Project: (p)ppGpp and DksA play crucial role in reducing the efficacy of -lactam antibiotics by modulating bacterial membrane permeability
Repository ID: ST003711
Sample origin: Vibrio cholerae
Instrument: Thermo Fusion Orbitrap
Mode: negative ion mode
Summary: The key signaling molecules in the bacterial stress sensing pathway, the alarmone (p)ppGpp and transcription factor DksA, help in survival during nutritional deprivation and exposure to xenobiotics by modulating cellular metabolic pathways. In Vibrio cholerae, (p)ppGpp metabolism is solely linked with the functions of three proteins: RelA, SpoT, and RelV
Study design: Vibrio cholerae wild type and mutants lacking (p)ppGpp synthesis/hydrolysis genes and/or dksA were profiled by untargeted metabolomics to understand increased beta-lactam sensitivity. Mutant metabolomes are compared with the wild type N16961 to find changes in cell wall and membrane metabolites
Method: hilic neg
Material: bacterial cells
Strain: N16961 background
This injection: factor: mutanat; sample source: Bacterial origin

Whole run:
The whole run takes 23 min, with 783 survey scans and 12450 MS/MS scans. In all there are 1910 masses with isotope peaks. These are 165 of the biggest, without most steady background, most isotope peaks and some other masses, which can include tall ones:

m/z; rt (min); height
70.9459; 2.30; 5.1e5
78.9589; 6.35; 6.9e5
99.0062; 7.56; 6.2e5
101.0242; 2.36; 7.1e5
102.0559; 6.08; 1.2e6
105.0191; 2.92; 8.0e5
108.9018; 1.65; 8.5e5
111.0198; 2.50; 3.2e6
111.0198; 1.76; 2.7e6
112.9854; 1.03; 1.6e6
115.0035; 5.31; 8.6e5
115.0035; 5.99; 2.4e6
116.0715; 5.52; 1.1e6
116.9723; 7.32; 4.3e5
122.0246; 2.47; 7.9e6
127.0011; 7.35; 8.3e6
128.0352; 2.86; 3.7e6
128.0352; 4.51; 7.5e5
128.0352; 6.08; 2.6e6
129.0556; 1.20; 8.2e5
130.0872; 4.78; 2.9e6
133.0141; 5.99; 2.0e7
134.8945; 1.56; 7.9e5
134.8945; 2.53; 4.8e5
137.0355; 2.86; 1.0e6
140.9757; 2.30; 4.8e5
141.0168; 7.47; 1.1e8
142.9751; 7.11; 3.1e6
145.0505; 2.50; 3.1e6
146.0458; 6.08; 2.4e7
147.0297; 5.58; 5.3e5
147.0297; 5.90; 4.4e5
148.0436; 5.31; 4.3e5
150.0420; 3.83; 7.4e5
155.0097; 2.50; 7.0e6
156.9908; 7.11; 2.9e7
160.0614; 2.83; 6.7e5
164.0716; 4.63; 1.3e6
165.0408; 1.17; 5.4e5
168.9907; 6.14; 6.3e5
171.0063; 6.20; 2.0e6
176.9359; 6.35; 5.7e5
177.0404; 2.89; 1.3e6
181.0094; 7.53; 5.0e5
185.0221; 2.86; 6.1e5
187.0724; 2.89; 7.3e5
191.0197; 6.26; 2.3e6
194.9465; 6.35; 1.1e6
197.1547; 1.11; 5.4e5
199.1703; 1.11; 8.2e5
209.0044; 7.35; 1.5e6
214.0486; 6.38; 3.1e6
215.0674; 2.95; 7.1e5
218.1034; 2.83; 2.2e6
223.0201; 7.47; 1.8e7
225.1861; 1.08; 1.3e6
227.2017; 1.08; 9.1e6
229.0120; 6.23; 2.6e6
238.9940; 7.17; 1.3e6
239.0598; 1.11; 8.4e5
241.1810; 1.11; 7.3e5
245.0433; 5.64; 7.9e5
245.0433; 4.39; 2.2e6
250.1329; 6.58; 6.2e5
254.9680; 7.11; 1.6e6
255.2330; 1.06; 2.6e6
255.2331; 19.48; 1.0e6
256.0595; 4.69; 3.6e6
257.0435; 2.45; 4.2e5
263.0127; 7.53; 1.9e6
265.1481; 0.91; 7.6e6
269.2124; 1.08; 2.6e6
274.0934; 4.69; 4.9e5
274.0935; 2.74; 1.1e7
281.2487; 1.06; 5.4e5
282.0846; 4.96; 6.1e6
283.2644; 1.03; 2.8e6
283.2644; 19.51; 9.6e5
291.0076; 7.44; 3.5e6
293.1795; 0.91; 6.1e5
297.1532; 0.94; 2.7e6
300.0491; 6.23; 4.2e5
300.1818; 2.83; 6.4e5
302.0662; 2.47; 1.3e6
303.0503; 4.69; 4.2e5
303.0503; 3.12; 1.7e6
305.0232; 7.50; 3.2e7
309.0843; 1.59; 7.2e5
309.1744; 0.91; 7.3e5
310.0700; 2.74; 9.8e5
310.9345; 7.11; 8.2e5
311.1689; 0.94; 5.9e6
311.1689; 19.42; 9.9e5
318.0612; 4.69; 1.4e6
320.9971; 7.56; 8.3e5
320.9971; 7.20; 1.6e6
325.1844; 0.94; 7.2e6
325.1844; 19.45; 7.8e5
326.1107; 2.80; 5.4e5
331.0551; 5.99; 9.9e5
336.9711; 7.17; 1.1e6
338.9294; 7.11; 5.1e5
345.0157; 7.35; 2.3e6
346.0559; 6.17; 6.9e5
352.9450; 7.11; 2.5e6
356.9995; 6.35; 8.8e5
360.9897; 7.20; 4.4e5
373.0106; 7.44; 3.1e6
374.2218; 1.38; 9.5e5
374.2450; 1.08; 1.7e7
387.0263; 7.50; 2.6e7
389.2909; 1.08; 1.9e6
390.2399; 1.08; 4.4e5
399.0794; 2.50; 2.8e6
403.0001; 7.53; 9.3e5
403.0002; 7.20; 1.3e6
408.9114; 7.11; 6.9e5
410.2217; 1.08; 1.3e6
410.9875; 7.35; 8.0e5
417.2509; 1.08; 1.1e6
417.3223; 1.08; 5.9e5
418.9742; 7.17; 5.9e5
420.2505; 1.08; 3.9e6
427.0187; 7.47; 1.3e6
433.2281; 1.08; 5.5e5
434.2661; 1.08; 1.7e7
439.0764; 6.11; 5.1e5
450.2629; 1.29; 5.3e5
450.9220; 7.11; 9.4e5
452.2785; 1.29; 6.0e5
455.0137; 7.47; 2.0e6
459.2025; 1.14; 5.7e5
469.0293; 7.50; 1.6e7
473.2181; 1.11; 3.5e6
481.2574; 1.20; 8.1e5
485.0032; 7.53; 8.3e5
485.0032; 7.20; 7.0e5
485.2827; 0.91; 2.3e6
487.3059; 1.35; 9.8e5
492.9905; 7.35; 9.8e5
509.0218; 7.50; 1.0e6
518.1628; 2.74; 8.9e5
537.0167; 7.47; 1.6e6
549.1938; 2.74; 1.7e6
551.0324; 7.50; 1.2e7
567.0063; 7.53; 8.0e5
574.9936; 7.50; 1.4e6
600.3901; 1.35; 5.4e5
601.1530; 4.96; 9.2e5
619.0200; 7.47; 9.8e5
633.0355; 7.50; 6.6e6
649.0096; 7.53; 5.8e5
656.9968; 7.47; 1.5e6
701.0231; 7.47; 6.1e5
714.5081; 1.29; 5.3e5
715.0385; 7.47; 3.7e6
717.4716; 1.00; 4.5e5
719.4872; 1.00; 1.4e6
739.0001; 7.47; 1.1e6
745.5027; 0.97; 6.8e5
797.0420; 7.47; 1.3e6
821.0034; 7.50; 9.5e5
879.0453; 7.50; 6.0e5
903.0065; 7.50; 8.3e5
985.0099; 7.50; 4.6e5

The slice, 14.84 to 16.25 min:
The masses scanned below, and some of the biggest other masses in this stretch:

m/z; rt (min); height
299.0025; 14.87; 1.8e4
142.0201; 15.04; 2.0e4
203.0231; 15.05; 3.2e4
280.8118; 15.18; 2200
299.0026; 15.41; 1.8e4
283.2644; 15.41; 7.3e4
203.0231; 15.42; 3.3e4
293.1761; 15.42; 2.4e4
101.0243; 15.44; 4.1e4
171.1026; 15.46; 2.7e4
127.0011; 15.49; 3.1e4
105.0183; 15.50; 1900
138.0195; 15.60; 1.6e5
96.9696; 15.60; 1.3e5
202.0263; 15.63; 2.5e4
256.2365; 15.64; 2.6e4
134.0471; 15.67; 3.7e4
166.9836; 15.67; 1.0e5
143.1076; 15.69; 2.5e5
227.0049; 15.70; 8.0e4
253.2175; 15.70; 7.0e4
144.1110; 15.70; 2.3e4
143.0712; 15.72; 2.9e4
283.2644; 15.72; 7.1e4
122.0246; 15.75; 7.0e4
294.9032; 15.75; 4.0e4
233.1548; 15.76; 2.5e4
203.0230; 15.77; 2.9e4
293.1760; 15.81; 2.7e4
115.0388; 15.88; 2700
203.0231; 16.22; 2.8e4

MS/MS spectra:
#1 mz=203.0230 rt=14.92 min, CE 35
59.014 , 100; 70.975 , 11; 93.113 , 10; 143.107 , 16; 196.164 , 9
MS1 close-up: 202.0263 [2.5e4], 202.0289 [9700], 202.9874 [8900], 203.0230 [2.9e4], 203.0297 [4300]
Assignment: Ranked ion formulas (unconfirmed): C4H11O7S- 0.20. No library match.

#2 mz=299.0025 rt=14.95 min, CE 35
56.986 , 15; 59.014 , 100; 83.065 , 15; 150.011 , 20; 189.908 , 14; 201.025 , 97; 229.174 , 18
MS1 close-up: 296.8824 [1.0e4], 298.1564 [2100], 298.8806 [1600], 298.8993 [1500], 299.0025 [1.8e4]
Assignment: Precursor loses H3PO4 to 201.025. No confident formula. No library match.

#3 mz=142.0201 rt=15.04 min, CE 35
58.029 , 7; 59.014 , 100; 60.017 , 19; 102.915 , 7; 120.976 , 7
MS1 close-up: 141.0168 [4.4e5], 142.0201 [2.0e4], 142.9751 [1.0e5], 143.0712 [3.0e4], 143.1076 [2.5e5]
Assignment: No confident formula. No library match.

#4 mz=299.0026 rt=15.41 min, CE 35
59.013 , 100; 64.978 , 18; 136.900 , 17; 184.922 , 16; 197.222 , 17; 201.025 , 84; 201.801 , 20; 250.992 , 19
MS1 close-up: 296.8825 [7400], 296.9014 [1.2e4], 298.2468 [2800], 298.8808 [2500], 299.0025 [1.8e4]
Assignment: Precursor loses H3PO4 to 201.025. No confident formula. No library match.

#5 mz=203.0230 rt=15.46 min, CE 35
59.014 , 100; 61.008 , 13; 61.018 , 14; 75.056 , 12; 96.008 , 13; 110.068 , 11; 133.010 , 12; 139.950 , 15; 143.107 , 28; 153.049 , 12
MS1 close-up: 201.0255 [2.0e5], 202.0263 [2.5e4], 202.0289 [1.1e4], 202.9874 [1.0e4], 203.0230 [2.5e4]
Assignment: Ranked ion formulas (unconfirmed): C6H8N2O4P- 0.11. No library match.

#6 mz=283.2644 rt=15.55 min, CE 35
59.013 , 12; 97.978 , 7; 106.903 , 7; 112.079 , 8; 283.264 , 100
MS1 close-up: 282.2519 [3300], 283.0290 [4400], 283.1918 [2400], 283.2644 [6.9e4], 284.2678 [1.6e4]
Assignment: Ion formula C18H35O2-; adduct and structure open.

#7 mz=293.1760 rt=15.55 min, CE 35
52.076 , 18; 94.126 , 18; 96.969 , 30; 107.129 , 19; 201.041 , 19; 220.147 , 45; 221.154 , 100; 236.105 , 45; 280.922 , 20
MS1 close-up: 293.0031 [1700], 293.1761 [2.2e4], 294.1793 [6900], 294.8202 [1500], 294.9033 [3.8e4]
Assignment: Ion formula C17H25O4-; adduct and structure open. This scan alone may not settle the call.
Fragment ions:
  220.147 C14H20O2-•
  221.154 C14H21O2- loss of C3H4O2
  236.105 C13H16O4-•

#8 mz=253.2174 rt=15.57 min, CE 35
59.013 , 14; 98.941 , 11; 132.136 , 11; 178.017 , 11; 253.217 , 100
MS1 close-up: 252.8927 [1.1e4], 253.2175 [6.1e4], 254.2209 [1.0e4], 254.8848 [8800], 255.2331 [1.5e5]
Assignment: Ion formula probably C16H29O2-.

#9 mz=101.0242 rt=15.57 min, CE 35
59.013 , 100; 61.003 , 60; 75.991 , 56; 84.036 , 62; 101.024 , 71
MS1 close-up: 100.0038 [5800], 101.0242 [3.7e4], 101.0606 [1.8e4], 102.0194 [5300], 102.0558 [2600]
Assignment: Ion formula probably C4H5O3-. Much of the strong signal is not assigned to this ion.

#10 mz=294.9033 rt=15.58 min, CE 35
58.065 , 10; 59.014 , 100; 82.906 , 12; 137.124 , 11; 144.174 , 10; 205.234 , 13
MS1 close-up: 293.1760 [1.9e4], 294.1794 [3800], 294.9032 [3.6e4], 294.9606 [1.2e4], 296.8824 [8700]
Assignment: Reads as salt cluster ion (C4H6O8ClK2-). This scan alone may not settle the call.

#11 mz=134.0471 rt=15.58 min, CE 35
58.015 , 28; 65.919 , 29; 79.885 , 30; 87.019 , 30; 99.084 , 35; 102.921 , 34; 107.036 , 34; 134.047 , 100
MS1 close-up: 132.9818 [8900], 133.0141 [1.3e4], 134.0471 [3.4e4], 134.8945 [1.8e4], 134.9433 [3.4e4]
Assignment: Ion formula probably C5H4N5-. Much of the strong signal is not assigned to this ion.

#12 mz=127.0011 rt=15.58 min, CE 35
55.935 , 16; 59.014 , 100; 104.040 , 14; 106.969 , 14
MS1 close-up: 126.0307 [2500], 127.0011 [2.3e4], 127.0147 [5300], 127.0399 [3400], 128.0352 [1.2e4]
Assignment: C3H4NaO4-; most likely C3H6O4 as [M+Na-2H]-. No structure assigned. Another ion of the same compound would help confirm this.
Fragment ions:
  59.014 C2H3O2- loss of CHNaO2

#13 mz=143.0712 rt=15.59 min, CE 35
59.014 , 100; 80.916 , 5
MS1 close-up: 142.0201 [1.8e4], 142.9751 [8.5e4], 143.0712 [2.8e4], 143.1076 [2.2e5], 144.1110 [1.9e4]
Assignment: C7H11O3-; most likely C7H12O3 as [M-H]-. No structure assigned. The spectrum may be mixed.
Fragment ions:
  59.014 C2H3O2- loss of C5H8O

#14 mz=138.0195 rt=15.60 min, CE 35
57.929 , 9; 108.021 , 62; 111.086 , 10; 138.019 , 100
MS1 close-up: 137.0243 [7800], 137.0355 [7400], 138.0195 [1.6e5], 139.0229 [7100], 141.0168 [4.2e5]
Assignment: C6H4NO3-; most likely C6H5NO3 as [M-H]-. No structure assigned.

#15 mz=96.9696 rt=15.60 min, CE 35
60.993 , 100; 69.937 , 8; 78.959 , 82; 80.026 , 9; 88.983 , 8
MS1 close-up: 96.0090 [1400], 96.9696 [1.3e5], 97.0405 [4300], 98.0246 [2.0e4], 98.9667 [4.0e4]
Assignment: CH2ClO3-; most likely CH3ClO3 as [M-H]-. No structure assigned. This scan alone may not settle the call.
Ranked candidates:
  chloromethanetriol, OC(O)(O)Cl as [M-H]- 23%
  Carbonic acid, O=C(O)O as [M+Cl]- 6%
  none of these 71%
Fragment ions:
  60.993 CHO3- loss of HCl
  78.959 CClO2- loss of H2O

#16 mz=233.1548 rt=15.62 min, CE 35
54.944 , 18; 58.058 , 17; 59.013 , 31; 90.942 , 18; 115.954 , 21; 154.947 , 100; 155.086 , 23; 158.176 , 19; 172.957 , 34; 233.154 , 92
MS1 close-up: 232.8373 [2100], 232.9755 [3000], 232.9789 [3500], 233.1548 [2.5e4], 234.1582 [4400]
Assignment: Ion formula probably C15H21O2-. This scan alone may not settle the call. Much of the strong signal is not assigned to this ion.

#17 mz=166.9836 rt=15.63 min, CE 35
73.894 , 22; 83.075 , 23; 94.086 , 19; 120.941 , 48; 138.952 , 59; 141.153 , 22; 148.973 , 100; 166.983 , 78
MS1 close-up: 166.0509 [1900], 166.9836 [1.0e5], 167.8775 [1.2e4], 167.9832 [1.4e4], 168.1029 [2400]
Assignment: Reads as inorganic or metal-containing ion. This scan alone may not settle the call.

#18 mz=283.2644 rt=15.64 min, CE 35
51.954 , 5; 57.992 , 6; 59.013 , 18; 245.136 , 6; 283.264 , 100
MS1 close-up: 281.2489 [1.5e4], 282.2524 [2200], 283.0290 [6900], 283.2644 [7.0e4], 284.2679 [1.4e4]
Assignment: C18H35O2-; most likely C18H36O2 as [M-H]-. No structure assigned.

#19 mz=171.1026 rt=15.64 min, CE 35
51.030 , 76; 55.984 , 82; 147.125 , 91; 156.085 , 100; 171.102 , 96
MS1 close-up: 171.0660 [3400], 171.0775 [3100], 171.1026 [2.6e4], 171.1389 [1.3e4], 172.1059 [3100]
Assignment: Ion formula probably C9H15O3-. Much of the strong signal is not assigned to this ion.

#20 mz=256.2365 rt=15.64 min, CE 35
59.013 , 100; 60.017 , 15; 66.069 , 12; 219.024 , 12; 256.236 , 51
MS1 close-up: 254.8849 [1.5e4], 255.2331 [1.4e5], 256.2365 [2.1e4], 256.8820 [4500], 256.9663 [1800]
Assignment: Ion formula C16H31O2-; adduct and structure open. What was isolated is the M+1 isotope of that ion.

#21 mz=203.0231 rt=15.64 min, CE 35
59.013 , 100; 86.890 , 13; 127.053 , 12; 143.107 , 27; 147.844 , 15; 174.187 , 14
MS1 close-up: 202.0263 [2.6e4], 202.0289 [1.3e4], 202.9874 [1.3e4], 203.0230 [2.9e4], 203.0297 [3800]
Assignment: Ranked ion formulas (unconfirmed): C4H11O7S- 0.13. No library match.

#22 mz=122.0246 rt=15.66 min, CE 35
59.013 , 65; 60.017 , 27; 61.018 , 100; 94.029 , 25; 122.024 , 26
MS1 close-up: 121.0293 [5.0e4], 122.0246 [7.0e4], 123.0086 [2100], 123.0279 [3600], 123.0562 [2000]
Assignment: C6H4NO2-; most likely C6H5NO2 as [M-H]-. No structure assigned.

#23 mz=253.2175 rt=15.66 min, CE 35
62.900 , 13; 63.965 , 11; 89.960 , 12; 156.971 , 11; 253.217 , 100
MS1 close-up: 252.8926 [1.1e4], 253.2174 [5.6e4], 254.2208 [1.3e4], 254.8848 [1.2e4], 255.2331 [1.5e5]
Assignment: Ion formula probably C16H29O2-.

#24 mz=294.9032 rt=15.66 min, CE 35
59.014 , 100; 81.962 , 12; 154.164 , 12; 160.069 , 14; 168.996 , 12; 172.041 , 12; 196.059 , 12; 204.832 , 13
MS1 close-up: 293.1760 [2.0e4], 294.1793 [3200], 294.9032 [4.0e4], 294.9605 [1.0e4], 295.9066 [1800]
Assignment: Reads as salt cluster ion (C4H6O8ClK2-). This scan alone may not settle the call.

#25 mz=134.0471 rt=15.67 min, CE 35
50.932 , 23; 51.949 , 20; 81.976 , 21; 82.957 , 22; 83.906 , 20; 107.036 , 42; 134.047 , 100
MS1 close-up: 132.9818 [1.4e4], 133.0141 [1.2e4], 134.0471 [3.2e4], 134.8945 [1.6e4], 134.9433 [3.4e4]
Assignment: Ion formula C5H4N5-; adduct and structure open.

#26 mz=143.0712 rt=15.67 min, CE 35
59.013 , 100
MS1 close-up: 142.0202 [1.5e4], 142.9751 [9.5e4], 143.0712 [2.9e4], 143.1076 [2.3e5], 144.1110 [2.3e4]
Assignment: C7H11O3-; most likely C7H12O3 as [M-H]-. No structure assigned. The spectrum may be mixed.
Fragment ions:
  59.013 C2H3O2- loss of C5H8O

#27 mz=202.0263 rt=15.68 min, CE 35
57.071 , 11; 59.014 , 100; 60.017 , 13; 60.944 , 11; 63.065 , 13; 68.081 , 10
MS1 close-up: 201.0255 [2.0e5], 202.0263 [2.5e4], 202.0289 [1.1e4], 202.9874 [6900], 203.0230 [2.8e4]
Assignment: No confident formula. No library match.

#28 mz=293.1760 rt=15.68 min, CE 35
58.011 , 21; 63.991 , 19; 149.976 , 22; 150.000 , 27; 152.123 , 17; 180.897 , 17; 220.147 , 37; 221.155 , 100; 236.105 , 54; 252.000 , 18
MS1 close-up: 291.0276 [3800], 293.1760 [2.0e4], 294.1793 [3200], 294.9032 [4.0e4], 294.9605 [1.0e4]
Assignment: Ion formula C17H25O4-; adduct and structure open. This scan alone may not settle the call.
Fragment ions:
  220.147 C14H20O2-•
  221.155 C14H21O2- loss of C3H4O2
  236.105 C13H16O4-•

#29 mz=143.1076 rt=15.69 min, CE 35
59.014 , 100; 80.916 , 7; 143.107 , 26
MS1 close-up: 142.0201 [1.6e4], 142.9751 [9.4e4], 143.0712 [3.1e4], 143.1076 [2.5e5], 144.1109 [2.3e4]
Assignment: C8H15O2-; most likely C8H16O2 as [M-H]-. No structure assigned.
Ranked candidates for C8H16O2 [M-H]-:
  Hexyl acetate, CCCCCCOC(C)=O 25%
  none of these 75%
Fragment ions:
  59.014 C2H3O2- loss of C6H12
  143.107 C8H15O2- precursor

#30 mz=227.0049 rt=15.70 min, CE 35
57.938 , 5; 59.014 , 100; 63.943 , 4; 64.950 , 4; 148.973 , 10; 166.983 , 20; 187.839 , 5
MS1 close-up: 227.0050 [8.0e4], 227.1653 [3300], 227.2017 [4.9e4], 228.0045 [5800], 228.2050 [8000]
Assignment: Precursor loses C2H4O2 to 166.983. Ranked ion formulas (unconfirmed): C6H11O5S2- 0.37. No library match.

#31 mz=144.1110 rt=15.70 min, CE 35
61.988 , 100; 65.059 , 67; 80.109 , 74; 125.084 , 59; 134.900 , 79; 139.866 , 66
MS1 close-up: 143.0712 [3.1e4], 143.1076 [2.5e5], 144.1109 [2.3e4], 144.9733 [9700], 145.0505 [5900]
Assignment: Ion formula probably C8H15O2-. What was isolated is the M+1 isotope of that ion.

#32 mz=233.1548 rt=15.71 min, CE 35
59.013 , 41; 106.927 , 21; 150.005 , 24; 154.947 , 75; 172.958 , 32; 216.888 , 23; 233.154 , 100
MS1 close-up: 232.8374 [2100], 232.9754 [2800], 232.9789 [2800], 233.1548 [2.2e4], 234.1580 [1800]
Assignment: Ion formula probably C15H21O2-. This scan alone may not settle the call. Much of the strong signal is not assigned to this ion.

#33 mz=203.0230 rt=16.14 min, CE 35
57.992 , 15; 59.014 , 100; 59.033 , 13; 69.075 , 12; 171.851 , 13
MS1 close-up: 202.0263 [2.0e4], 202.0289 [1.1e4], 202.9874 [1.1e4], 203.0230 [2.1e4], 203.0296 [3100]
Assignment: Ranked ion formulas (unconfirmed): C4H11O7S- 0.18. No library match. The spectrum may be mixed.

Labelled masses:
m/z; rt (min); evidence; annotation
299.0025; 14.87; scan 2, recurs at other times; unlabelled (perhaps background, or a peak's tail)
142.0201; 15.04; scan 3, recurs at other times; unlabelled (perhaps background, or a peak's tail)
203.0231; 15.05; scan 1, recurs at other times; unlabelled (perhaps background, or a peak's tail)
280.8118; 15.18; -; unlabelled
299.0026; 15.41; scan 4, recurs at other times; unlabelled (perhaps background, or a peak's tail)
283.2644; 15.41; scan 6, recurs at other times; probably C18H35O2- (perhaps background, or a peak's tail)
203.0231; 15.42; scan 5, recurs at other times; unlabelled (perhaps background, or a peak's tail)
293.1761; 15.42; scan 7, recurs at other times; probably C17H25O4- (perhaps background, or a peak's tail)
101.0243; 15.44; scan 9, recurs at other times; tentatively C4H5O3- (the spectrum may be mixed) (perhaps background, or a peak's tail)
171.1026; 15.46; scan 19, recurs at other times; tentatively C9H15O3- (the spectrum may be mixed) (perhaps background, or a peak's tail)
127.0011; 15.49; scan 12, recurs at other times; probably C3H6O4 [M+Na-2H]- (perhaps background, or a peak's tail)
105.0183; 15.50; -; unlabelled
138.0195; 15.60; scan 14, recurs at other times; probably C6H5NO3 [M-H]- (perhaps background, or a peak's tail)
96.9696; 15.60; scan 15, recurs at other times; probably CH3ClO3 [M-H]- (perhaps background, or a peak's tail)
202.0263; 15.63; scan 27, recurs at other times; unlabelled (perhaps background, or a peak's tail)
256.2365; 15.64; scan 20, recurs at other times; perhaps an isotope peak of C16H31O2- (perhaps background, or a peak's tail)
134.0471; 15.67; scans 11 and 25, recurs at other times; tentatively C5H4N5- (the spectrum may be mixed) (perhaps background, or a peak's tail)
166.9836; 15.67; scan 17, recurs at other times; probably an inorganic or metal-containing ion (perhaps background, or a peak's tail)
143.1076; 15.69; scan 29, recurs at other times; probably C8H16O2 [M-H]- (perhaps background, or a peak's tail)
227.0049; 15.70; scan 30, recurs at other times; unlabelled (perhaps background, or a peak's tail)
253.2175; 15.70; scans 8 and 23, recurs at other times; tentatively C16H29O2- (perhaps background, or a peak's tail)
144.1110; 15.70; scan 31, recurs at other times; perhaps an isotope peak of C8H15O2- (perhaps background, or a peak's tail)
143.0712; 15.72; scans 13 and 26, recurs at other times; probably C7H12O3 [M-H]- (the spectrum may be mixed) (perhaps background, or a peak's tail)
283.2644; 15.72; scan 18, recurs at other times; probably C18H36O2 [M-H]- (perhaps background, or a peak's tail)
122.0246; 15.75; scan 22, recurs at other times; probably C6H5NO2 [M-H]- (perhaps background, or a peak's tail)
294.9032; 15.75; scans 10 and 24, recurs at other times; probably a salt cluster ion (perhaps background, or a peak's tail)
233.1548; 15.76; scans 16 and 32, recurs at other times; tentatively C15H21O2- (the spectrum may be mixed) (perhaps background, or a peak's tail)
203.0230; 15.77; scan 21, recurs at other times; unlabelled (perhaps background, or a peak's tail)
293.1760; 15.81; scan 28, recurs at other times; probably C17H25O4- (perhaps background, or a peak's tail)
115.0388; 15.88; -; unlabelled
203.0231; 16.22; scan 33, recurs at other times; unlabelled (perhaps background, or a peak's tail)